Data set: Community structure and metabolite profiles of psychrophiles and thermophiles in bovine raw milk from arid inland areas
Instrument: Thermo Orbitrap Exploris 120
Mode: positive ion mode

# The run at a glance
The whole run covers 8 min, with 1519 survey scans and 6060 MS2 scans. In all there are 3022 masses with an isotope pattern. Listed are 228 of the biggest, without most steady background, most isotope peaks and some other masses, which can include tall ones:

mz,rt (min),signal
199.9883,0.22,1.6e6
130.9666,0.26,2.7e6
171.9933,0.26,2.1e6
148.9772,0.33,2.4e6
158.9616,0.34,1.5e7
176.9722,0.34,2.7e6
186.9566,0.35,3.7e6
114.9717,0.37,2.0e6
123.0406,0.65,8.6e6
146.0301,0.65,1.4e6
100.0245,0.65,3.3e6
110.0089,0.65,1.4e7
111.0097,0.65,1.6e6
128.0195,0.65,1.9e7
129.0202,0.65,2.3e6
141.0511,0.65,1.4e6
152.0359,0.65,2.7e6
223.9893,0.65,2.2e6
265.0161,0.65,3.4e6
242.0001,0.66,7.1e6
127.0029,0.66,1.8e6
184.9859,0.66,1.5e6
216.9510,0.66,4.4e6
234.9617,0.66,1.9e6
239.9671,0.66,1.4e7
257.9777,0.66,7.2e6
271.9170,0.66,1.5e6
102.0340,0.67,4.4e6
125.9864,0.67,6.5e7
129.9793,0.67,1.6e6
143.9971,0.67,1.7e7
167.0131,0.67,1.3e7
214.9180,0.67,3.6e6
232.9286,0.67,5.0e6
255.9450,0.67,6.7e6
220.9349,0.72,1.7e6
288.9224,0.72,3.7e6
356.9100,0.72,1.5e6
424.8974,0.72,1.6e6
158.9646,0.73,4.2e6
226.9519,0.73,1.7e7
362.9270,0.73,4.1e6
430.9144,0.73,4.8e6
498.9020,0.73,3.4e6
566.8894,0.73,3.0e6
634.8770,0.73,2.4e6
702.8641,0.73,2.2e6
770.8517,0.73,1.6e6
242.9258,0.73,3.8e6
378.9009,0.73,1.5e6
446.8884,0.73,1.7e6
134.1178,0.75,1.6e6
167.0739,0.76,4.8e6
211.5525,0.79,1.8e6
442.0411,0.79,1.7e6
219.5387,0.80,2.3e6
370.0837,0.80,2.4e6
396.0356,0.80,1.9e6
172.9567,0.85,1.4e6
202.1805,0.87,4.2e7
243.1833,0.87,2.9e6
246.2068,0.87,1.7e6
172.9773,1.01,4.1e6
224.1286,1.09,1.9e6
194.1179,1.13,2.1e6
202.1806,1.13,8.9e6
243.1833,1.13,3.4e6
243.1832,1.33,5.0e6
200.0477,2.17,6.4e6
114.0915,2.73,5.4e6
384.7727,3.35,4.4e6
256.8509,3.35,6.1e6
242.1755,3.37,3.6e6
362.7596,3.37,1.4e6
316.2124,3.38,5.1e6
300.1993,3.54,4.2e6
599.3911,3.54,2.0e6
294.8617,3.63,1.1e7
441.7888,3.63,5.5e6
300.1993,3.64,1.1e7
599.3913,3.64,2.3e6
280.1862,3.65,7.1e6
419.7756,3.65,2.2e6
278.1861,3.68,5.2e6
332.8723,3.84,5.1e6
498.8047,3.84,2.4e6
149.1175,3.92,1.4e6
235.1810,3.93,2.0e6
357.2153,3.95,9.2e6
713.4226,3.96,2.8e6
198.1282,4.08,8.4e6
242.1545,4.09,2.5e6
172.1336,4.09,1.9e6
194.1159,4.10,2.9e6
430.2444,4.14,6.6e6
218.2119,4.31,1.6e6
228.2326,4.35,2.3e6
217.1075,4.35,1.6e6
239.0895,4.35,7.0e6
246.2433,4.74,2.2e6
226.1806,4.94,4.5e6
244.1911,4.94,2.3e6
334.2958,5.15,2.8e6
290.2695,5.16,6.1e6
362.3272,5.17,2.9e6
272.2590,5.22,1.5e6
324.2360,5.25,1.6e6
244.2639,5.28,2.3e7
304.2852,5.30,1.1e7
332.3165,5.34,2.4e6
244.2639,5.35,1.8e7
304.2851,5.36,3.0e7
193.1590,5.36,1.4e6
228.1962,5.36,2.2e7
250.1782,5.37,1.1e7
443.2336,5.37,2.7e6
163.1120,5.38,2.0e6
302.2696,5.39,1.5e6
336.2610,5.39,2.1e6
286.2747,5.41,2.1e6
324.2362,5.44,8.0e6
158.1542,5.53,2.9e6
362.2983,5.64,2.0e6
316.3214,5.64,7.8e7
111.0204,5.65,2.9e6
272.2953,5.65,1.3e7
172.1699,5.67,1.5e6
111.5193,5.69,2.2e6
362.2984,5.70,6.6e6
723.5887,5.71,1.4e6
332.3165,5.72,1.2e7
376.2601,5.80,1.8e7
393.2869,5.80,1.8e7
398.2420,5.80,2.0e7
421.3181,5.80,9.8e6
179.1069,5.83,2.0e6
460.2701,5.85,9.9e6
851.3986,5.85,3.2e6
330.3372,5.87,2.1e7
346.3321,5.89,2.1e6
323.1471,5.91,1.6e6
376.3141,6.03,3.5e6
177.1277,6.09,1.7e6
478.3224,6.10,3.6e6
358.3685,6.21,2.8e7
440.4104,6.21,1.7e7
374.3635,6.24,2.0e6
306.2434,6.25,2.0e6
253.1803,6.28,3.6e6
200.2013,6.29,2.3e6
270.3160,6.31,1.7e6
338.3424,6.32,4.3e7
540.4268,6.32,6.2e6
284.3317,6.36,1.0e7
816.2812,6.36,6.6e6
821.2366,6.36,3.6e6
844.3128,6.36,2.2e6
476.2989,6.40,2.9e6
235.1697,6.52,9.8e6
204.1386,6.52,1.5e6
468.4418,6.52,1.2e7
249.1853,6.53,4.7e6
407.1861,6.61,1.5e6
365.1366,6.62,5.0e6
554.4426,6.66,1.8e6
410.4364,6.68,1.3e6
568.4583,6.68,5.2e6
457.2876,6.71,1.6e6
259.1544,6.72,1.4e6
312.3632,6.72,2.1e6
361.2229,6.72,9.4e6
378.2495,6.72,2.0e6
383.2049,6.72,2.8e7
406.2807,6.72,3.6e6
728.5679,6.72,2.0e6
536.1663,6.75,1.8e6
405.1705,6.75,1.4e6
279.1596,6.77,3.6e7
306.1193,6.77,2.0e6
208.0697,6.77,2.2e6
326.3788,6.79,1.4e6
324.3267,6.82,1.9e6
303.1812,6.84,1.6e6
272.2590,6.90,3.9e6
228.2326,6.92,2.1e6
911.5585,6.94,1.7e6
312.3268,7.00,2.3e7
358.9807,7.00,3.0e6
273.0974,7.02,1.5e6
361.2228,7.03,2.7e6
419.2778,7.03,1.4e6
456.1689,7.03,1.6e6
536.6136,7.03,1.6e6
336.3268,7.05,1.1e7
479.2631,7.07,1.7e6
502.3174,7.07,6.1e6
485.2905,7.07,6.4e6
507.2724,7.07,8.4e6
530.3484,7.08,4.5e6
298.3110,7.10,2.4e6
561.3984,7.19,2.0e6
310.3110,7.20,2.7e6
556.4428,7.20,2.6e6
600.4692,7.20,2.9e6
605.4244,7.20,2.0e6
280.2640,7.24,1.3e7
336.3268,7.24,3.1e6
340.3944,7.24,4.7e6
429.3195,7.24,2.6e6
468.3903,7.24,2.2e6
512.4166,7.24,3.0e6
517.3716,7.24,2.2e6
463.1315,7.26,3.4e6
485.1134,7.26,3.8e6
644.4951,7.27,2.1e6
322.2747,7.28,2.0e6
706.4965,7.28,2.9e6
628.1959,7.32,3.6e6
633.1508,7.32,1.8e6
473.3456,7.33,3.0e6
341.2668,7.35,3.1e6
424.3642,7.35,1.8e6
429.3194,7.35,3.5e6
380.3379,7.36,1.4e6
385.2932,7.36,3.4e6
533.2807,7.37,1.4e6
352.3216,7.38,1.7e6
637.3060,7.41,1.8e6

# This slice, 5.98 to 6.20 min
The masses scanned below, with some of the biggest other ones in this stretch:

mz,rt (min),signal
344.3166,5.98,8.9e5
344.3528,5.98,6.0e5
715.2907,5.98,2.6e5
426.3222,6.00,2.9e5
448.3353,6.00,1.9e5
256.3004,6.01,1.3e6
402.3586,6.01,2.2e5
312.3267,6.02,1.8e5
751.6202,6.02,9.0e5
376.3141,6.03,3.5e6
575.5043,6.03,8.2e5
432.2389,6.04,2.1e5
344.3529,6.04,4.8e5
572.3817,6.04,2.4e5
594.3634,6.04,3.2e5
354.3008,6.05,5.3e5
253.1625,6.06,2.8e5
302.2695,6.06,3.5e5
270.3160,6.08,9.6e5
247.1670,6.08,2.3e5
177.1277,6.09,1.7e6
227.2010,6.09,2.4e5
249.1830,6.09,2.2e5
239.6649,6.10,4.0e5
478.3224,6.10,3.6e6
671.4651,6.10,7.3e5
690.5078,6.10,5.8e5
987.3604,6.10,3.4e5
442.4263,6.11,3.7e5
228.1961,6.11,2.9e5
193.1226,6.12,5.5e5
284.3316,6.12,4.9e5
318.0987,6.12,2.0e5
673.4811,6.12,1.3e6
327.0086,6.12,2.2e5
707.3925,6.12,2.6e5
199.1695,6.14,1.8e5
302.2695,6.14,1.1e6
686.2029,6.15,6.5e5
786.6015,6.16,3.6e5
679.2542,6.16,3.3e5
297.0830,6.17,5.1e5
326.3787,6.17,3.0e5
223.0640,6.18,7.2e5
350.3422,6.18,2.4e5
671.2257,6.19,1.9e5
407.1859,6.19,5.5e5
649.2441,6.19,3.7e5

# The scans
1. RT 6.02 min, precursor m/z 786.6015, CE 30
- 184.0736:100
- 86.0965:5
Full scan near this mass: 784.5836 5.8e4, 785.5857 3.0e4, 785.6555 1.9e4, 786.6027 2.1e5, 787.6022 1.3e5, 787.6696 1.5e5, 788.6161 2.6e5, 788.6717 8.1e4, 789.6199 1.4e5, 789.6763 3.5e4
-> Level 3: PC 36:2 | C44H84NO8P | [M+H]+.
Peak assignments: m/z 86.0965 C5H12N+; m/z 184.0736 C5H15NO4P+

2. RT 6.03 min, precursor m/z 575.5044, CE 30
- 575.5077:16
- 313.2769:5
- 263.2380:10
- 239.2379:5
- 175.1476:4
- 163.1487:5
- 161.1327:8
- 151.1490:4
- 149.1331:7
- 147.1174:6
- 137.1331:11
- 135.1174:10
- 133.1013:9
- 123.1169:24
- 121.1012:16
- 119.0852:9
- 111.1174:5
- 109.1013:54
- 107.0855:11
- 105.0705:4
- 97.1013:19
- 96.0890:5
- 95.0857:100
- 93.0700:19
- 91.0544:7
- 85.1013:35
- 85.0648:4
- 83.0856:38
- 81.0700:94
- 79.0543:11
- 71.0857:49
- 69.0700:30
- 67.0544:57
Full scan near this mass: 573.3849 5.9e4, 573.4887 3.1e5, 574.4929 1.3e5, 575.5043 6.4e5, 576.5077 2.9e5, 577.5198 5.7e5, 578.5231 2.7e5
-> Ion formula C37H67O4+; adduct and structure open. Likely class: Glycerolipids.
Peak assignments: m/z 67.0544 C5H7+; m/z 69.0700 C5H9+; m/z 71.0857 C5H11+; m/z 79.0543 C6H7+; m/z 81.0700 C6H9+; m/z 83.0856 C6H11+; m/z 85.0648 C5H9O+; m/z 85.1013 C6H13+; m/z 91.0544 C7H7+; m/z 93.0700 C7H9+; m/z 95.0857 C7H11+; m/z 97.1013 C7H13+; m/z 105.0705 C8H9+; m/z 107.0855 C8H11+; m/z 109.1013 C8H13+; m/z 111.1174 C8H15+; m/z 119.0852 C9H11+; m/z 121.1012 C9H13+; m/z 123.1169 C9H15+; m/z 133.1013 C10H13+; m/z 135.1174 C10H15+; m/z 137.1331 C10H17+; m/z 147.1174 C11H15+; m/z 149.1331 C11H17+; m/z 151.1490 C11H19+; m/z 161.1327 C12H17+; m/z 163.1487 C12H19+; m/z 175.1476 C13H19+; m/z 239.2379 C16H31O+; m/z 263.2380 C18H31O+; m/z 575.5077 precursor

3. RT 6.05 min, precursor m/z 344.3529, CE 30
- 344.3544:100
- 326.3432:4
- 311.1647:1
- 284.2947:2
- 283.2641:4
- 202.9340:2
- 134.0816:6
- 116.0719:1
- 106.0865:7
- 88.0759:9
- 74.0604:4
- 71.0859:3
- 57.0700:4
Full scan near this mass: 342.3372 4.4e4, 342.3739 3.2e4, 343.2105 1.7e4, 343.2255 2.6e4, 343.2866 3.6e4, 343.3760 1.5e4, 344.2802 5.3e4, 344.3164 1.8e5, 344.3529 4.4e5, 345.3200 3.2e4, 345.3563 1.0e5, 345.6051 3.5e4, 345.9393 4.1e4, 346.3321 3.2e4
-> Ion formula C21H46NO2+; adduct and structure open.
Peak assignments: m/z 57.0700 C4H9+; m/z 71.0859 C5H11+; m/z 284.2947 C18H38NO+ (C3H8O lost); m/z 326.3432 C21H44NO+ (H2O lost); m/z 344.3544 precursor

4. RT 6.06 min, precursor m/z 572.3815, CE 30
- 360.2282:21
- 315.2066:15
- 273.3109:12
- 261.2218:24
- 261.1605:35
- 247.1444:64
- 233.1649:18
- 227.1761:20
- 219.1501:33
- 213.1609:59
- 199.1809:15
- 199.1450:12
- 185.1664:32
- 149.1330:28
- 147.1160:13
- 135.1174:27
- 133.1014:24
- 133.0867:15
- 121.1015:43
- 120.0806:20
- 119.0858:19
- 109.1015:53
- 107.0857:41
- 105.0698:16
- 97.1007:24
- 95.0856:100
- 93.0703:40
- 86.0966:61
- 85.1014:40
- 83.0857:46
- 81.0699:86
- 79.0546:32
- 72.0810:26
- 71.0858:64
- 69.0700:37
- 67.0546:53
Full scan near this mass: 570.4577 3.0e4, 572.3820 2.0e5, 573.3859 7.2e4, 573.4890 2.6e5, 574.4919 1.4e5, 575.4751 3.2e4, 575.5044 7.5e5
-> By mass alone: 149.1330 C11H17+, 135.1174 C10H15+, 133.1014 C10H13+, 121.1015 C9H13+, 120.0806 C8H10N+, 119.0858 C9H11+, 109.1015 C8H13+, 107.0857 C8H11+, 105.0698 C8H9+, 95.0856 C7H11+, 93.0703 C7H9+, 86.0966 C5H12N+, 85.1014 C6H13+, 83.0857 C6H11+, 81.0699 C6H9+, 79.0546 C6H7+, 72.0810 C4H10N+, 71.0858 C5H11+, 69.0700 C5H9+, 67.0546 C5H7+. Commonly read as 120.0806 (phenylalanine immonium), 86.0966 (leucine or isoleucine immonium), though other structures fit.

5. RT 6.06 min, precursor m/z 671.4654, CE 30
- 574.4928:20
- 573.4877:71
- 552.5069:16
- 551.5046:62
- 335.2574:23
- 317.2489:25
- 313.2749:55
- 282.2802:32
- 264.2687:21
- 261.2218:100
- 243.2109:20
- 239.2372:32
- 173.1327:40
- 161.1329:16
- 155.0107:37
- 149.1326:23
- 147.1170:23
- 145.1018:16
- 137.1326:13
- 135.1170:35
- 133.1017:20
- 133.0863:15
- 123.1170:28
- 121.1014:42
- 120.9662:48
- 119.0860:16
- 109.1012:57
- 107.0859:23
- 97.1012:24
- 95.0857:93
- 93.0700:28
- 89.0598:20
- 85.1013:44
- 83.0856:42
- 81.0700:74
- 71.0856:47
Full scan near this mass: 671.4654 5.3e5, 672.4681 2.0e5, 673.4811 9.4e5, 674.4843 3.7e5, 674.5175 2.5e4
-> Ion C37H68O8P+, likely [M+H]+ of C37H67O8P; structure open. Likely class: Glycerophospholipids.
Peak assignments: m/z 71.0856 C5H11+; m/z 81.0700 C6H9+; m/z 83.0856 C6H11+; m/z 85.1013 C6H13+; m/z 93.0700 C7H9+; m/z 95.0857 C7H11+; m/z 97.1012 C7H13+; m/z 107.0859 C8H11+; m/z 109.1012 C8H13+; m/z 119.0860 C9H11+; m/z 121.1014 C9H13+; m/z 123.1170 C9H15+; m/z 133.1017 C10H13+; m/z 135.1170 C10H15+; m/z 137.1326 C10H17+; m/z 145.1018 C11H13+; m/z 147.1170 C11H15+; m/z 149.1326 C11H17+; m/z 155.0107 C3H8O5P+; m/z 161.1329 C12H17+; m/z 173.1327 C13H17+; m/z 239.2372 C16H31O+; m/z 243.2109 C18H27+; m/z 261.2218 C18H29O+; m/z 313.2749 C19H37O3+; m/z 317.2489 C21H33O2+; m/z 551.5046 C35H67O4+; m/z 573.4877 C37H65O4+ (H3PO4 lost)

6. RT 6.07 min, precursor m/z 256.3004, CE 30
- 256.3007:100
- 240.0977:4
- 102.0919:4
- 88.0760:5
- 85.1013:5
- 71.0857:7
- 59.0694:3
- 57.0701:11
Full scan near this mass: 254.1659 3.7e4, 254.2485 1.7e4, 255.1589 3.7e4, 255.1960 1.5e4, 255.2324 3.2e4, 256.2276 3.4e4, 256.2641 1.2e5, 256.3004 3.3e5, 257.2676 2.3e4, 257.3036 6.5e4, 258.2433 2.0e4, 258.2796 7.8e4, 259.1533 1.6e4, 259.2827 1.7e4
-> Ion formula C17H38N+; adduct and structure open. Likely class: Organonitrogen compounds.
Peak assignments: m/z 57.0701 C4H9+; m/z 71.0857 C5H11+; m/z 85.1013 C6H13+; m/z 256.3007 precursor

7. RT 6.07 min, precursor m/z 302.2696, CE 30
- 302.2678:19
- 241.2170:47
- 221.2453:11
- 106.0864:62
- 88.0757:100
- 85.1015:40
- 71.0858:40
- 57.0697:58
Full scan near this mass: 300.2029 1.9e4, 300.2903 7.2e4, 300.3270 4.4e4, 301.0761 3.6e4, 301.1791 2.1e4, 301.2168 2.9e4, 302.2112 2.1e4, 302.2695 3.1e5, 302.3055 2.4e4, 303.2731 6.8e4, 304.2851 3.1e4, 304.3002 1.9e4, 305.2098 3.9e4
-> Ion C17H36NO3+, likely [M+H]+ of C17H35NO3; structure open. Likely class: Fatty Acyls.
Peak assignments: m/z 57.0697 C4H9+; m/z 71.0858 C5H11+; m/z 85.1015 C6H13+; m/z 88.0757 C4H10NO+; m/z 106.0864 C4H12NO2+; m/z 241.2170 C15H29O2+ (C2H7NO lost); m/z 302.2678 precursor
Chance of each structure for C17H35NO3 [M+H]+: N,N-bis(2-hydroxyethyl)tridecanamide, CCCCCCCCCCCCC(=O)N(CCO)CCO (16%); something else (84%)

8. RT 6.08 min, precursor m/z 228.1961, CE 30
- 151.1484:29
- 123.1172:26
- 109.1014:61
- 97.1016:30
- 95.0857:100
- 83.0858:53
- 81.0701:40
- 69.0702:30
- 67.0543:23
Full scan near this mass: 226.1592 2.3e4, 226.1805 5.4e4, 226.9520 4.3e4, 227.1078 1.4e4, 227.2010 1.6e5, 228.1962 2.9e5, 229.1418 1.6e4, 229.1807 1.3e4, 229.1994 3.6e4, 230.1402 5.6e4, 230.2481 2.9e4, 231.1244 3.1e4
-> Ion formula C13H26NO2+; adduct and structure open.
Peak assignments: m/z 67.0543 C5H7+; m/z 69.0702 C5H9+; m/z 81.0701 C6H9+; m/z 83.0858 C6H11+; m/z 95.0857 C7H11+; m/z 97.1016 C7H13+; m/z 109.1014 C8H13+; m/z 123.1172 C9H15+; m/z 151.1484 C11H19+ (C2H7NO2 lost)

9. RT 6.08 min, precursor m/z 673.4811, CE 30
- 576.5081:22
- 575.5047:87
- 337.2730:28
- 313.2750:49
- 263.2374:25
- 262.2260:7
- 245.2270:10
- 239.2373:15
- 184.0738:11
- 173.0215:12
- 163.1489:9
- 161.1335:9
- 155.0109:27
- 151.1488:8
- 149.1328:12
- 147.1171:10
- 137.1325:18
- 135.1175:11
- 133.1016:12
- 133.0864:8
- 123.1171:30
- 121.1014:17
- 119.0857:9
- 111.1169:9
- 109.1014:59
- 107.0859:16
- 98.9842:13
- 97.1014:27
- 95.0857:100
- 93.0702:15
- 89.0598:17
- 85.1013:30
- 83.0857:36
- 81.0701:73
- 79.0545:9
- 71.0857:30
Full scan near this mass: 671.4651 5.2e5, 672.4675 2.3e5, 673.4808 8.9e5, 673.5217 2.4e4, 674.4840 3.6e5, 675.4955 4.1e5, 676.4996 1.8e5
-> Ion C37H70O8P+, likely [M+H]+ of C37H69O8P; structure open. Likely class: Glycerophospholipids.
Peak assignments: m/z 71.0857 C5H11+; m/z 79.0545 C6H7+; m/z 81.0701 C6H9+; m/z 83.0857 C6H11+; m/z 85.1013 C6H13+; m/z 93.0702 C7H9+; m/z 95.0857 C7H11+; m/z 97.1014 C7H13+; m/z 98.9842 H4O4P+; m/z 107.0859 C8H11+; m/z 109.1014 C8H13+; m/z 111.1169 C8H15+; m/z 119.0857 C9H11+; m/z 121.1014 C9H13+; m/z 123.1171 C9H15+; m/z 133.1016 C10H13+; m/z 135.1175 C10H15+; m/z 137.1325 C10H17+; m/z 147.1171 C11H15+; m/z 149.1328 C11H17+; m/z 151.1488 C11H19+; m/z 155.0109 C3H8O5P+; m/z 161.1335 C12H17+; m/z 163.1489 C12H19+; m/z 173.0215 C3H10O6P+; m/z 239.2373 C16H31O+; m/z 245.2270 C18H29+; m/z 263.2374 C18H31O+; m/z 313.2750 C19H37O3+; m/z 575.5047 C37H67O4+ (H3PO4 lost)

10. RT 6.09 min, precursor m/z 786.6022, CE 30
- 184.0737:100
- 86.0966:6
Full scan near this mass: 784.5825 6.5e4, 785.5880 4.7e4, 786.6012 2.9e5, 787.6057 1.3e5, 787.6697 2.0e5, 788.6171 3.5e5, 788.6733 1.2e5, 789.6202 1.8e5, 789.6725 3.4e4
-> phosphatidylcholine; PC 36:2; C44H84NO8P; [M+H]+. Sum composition; the individual chains are not resolved.
Peak assignments: m/z 86.0966 C5H12N+; m/z 184.0737 C5H15NO4P+

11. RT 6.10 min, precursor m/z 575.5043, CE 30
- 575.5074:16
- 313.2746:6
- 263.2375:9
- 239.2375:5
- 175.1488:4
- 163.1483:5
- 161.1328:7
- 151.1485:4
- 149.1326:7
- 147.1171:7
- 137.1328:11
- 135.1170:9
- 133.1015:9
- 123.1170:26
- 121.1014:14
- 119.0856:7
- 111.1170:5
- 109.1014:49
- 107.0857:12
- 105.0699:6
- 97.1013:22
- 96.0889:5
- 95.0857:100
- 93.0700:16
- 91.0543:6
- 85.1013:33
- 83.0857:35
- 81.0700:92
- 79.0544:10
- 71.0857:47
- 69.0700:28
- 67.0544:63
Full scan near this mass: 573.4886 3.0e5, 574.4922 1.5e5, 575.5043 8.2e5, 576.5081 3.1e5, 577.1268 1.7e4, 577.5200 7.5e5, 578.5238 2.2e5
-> Ion formula C37H67O4+; adduct and structure open. Likely class: Glycerolipids.
Peak assignments: m/z 67.0544 C5H7+; m/z 69.0700 C5H9+; m/z 71.0857 C5H11+; m/z 79.0544 C6H7+; m/z 81.0700 C6H9+; m/z 83.0857 C6H11+; m/z 85.1013 C6H13+; m/z 91.0543 C7H7+; m/z 93.0700 C7H9+; m/z 95.0857 C7H11+; m/z 97.1013 C7H13+; m/z 105.0699 C8H9+; m/z 107.0857 C8H11+; m/z 109.1014 C8H13+; m/z 111.1170 C8H15+; m/z 119.0856 C9H11+; m/z 121.1014 C9H13+; m/z 123.1170 C9H15+; m/z 133.1015 C10H13+; m/z 135.1170 C10H15+; m/z 137.1328 C10H17+; m/z 147.1171 C11H15+; m/z 149.1326 C11H17+; m/z 151.1485 C11H19+; m/z 161.1328 C12H17+; m/z 163.1483 C12H19+; m/z 175.1488 C13H19+; m/z 239.2375 C16H31O+; m/z 263.2375 C18H31O+; m/z 313.2746 C19H37O3+; m/z 575.5074 precursor

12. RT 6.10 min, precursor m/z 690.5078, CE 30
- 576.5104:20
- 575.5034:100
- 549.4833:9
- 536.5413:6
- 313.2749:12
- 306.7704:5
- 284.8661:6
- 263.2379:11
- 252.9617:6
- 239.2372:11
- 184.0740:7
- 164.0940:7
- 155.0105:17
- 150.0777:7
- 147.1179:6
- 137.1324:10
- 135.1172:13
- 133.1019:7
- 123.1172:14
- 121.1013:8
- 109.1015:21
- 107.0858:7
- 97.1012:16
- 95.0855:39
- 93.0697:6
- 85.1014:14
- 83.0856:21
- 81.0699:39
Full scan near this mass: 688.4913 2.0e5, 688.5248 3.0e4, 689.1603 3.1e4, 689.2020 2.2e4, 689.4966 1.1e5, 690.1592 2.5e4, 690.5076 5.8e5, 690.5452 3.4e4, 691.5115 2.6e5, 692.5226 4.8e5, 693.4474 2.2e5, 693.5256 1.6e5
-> Ion formula C37H73NO8P+; adduct and structure open. Likely class: Glycerophospholipids.
Peak assignments: m/z 81.0699 C6H9+; m/z 83.0856 C6H11+; m/z 85.1014 C6H13+; m/z 93.0697 C7H9+; m/z 95.0855 C7H11+; m/z 97.1012 C7H13+; m/z 107.0858 C8H11+; m/z 109.1015 C8H13+; m/z 121.1013 C9H13+; m/z 123.1172 C9H15+; m/z 133.1019 C10H13+; m/z 135.1172 C10H15+; m/z 137.1324 C10H17+; m/z 147.1179 C11H15+; m/z 155.0105 C3H8O5P+; m/z 184.0740 C5H15NO4P+; m/z 239.2372 C16H31O+; m/z 263.2379 C18H31O+; m/z 313.2749 C19H37O3+; m/z 536.5413 C35H70NO2+

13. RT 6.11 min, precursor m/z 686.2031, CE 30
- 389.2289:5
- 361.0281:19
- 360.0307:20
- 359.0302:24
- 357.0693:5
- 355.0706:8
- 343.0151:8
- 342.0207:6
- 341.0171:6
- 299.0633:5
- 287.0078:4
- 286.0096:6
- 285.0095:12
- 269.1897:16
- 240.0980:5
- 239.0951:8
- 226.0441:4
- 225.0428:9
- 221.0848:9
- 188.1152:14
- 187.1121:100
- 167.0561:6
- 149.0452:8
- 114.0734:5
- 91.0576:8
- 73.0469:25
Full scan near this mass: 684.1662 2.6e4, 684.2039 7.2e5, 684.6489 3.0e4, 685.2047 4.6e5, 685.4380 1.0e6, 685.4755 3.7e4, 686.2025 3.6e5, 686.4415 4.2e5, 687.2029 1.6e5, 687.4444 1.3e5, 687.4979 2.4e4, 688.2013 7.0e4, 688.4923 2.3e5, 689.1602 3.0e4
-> Likely siloxane background ion. The spectrum may be mixed.

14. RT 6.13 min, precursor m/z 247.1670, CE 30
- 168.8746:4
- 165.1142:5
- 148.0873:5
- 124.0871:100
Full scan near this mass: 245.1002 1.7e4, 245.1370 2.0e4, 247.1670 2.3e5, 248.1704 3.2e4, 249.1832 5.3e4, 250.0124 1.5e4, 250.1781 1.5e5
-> Ion formula C12H19N6+; adduct and structure open.
Peak assignments: m/z 124.0871 C6H10N3+; m/z 148.0873 C8H10N3+ (C4H9N3 lost); m/z 165.1142 C8H13N4+ (C4H6N2 lost)

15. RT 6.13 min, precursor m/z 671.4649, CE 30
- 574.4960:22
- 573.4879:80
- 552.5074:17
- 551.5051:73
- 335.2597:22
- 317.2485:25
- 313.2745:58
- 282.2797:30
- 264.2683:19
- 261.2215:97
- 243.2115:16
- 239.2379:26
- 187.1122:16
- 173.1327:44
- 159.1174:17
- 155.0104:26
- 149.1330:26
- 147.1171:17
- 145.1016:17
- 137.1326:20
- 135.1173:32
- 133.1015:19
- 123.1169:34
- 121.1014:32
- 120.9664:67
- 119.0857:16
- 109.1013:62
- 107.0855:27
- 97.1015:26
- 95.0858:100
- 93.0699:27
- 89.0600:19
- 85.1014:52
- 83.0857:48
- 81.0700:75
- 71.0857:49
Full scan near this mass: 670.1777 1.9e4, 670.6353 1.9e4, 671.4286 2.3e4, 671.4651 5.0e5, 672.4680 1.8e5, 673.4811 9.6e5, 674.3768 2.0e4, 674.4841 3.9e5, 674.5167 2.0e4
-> Ion C37H68O8P+, likely [M+H]+ of C37H67O8P; structure open. Likely class: Glycerophospholipids.
Peak assignments: m/z 71.0857 C5H11+; m/z 81.0700 C6H9+; m/z 83.0857 C6H11+; m/z 85.1014 C6H13+; m/z 93.0699 C7H9+; m/z 95.0858 C7H11+; m/z 97.1015 C7H13+; m/z 107.0855 C8H11+; m/z 109.1013 C8H13+; m/z 119.0857 C9H11+; m/z 121.1014 C9H13+; m/z 123.1169 C9H15+; m/z 133.1015 C10H13+; m/z 135.1173 C10H15+; m/z 137.1326 C10H17+; m/z 145.1016 C11H13+; m/z 147.1171 C11H15+; m/z 149.1330 C11H17+; m/z 155.0104 C3H8O5P+; m/z 159.1174 C12H15+; m/z 173.1327 C13H17+; m/z 187.1122 C13H15O+; m/z 239.2379 C16H31O+; m/z 243.2115 C18H27+; m/z 261.2215 C18H29O+; m/z 313.2745 C19H37O3+; m/z 317.2485 C21H33O2+; m/z 335.2597 C21H35O3+; m/z 551.5051 C35H67O4+; m/z 573.4879 C37H65O4+ (H3PO4 lost); m/z 574.4960 C37H66O4+•

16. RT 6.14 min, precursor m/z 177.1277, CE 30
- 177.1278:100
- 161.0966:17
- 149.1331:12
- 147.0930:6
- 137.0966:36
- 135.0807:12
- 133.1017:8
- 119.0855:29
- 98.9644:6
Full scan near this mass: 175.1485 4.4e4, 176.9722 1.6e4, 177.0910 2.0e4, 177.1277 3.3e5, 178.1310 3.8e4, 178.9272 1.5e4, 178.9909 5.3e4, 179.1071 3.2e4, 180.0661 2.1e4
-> Ion formula C12H17O+; adduct and structure open.
Peak assignments: m/z 119.0855 C9H11+ (C3H6O lost); m/z 133.1017 C10H13+ (C2H4O lost); m/z 135.0807 C9H11O+ (C3H6 lost); m/z 137.0966 C9H13O+ (C3H4 lost); m/z 149.1331 C11H17+ (CO lost); m/z 161.0966 C11H13O+ (CH4 lost); m/z 177.1278 precursor

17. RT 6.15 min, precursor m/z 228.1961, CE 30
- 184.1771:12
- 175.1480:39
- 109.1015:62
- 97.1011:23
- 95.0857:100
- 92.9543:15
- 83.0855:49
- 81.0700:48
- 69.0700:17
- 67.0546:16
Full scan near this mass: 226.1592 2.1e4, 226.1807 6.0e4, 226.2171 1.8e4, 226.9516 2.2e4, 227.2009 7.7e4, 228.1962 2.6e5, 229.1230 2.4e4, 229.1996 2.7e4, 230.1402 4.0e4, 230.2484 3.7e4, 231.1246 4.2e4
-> Ion formula C13H26NO2+; adduct and structure open.
Peak assignments: m/z 67.0546 C5H7+; m/z 69.0700 C5H9+; m/z 81.0700 C6H9+; m/z 83.0855 C6H11+; m/z 95.0857 C7H11+; m/z 97.1011 C7H13+; m/z 109.1015 C8H13+; m/z 175.1480 C13H19+ (2 H2O + NH3 lost)

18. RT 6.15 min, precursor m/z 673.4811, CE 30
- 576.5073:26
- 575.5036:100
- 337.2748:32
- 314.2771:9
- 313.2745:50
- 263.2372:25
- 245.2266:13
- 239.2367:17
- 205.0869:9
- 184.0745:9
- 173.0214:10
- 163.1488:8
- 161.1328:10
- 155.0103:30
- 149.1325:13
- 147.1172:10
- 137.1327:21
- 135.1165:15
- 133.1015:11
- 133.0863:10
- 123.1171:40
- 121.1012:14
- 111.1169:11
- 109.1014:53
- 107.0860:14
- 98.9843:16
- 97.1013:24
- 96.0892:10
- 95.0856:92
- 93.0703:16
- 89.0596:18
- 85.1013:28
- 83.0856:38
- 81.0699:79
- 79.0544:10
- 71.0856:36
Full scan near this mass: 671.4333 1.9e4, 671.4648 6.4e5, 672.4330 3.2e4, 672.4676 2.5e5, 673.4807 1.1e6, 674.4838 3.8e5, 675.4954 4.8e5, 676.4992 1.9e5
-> Ion C37H70O8P+, likely [M+H]+ of C37H69O8P; structure open. Likely class: Glycerophospholipids.
Peak assignments: m/z 71.0856 C5H11+; m/z 79.0544 C6H7+; m/z 81.0699 C6H9+; m/z 83.0856 C6H11+; m/z 85.1013 C6H13+; m/z 93.0703 C7H9+; m/z 95.0856 C7H11+; m/z 97.1013 C7H13+; m/z 98.9843 H4O4P+; m/z 107.0860 C8H11+; m/z 109.1014 C8H13+; m/z 111.1169 C8H15+; m/z 121.1012 C9H13+; m/z 123.1171 C9H15+; m/z 133.1015 C10H13+; m/z 135.1165 C10H15+; m/z 137.1327 C10H17+; m/z 147.1172 C11H15+; m/z 149.1325 C11H17+; m/z 155.0103 C3H8O5P+; m/z 161.1328 C12H17+; m/z 163.1488 C12H19+; m/z 173.0214 C3H10O6P+; m/z 205.0869 C12H13O3+; m/z 239.2367 C16H31O+; m/z 245.2266 C18H29+; m/z 263.2372 C18H31O+; m/z 313.2745 C19H37O3+; m/z 337.2748 C21H37O3+; m/z 575.5036 C37H67O4+ (H3PO4 lost)

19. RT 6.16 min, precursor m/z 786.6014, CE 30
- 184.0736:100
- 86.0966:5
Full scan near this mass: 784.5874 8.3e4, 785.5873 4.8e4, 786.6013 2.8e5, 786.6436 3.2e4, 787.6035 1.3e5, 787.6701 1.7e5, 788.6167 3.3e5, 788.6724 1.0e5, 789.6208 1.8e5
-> phosphatidylcholine; PC 36:2; C44H84NO8P; [M+H]+.
Peak assignments: m/z 86.0966 C5H12N+; m/z 184.0736 C5H15NO4P+

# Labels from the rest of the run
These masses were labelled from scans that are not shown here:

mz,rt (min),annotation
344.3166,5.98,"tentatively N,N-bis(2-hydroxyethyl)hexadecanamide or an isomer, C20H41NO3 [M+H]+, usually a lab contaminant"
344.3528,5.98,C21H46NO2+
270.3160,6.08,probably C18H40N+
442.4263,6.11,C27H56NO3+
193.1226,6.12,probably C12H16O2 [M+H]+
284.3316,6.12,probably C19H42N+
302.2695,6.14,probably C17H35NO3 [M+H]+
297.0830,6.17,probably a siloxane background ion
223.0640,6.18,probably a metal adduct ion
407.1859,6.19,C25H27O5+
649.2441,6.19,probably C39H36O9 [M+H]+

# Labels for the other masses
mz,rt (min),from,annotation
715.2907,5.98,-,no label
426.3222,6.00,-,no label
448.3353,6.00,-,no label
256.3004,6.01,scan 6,C17H38N+
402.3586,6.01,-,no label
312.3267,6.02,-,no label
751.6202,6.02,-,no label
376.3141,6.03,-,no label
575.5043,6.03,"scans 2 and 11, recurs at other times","C37H67O4+ (perhaps background, or a peak's tail)"
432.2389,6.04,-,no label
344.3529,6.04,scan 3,C21H46NO2+
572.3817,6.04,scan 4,no label
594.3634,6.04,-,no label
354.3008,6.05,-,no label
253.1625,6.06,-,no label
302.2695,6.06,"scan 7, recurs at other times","probably C17H35NO3 [M+H]+ (perhaps background, or a peak's tail)"
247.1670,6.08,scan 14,C12H19N6+
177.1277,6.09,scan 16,C12H17O+
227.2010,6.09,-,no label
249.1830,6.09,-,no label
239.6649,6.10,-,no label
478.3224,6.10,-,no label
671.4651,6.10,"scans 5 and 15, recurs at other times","probably C37H67O8P [M+H]+ (perhaps background, or a peak's tail)"
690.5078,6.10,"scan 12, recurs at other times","C37H73NO8P+ (perhaps background, or a peak's tail)"
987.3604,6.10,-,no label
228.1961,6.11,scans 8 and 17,C13H26NO2+
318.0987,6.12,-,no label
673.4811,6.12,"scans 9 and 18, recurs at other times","probably C37H69O8P [M+H]+ (perhaps background, or a peak's tail)"
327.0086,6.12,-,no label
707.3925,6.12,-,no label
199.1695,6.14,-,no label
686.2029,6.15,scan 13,probably a siloxane background ion
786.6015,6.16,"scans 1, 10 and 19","PC 36:2, C44H84NO8P [M+H]+"
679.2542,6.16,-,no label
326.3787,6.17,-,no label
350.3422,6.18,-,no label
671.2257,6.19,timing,probably [M+Na]+ of the molecule that gives 649.2441 (C39H36O9)

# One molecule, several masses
- At 6.19 min, 2 masses probably come from one molecule, C39H36O9: 649.2441 [M+H]+ and 671.2257 [M+Na]+.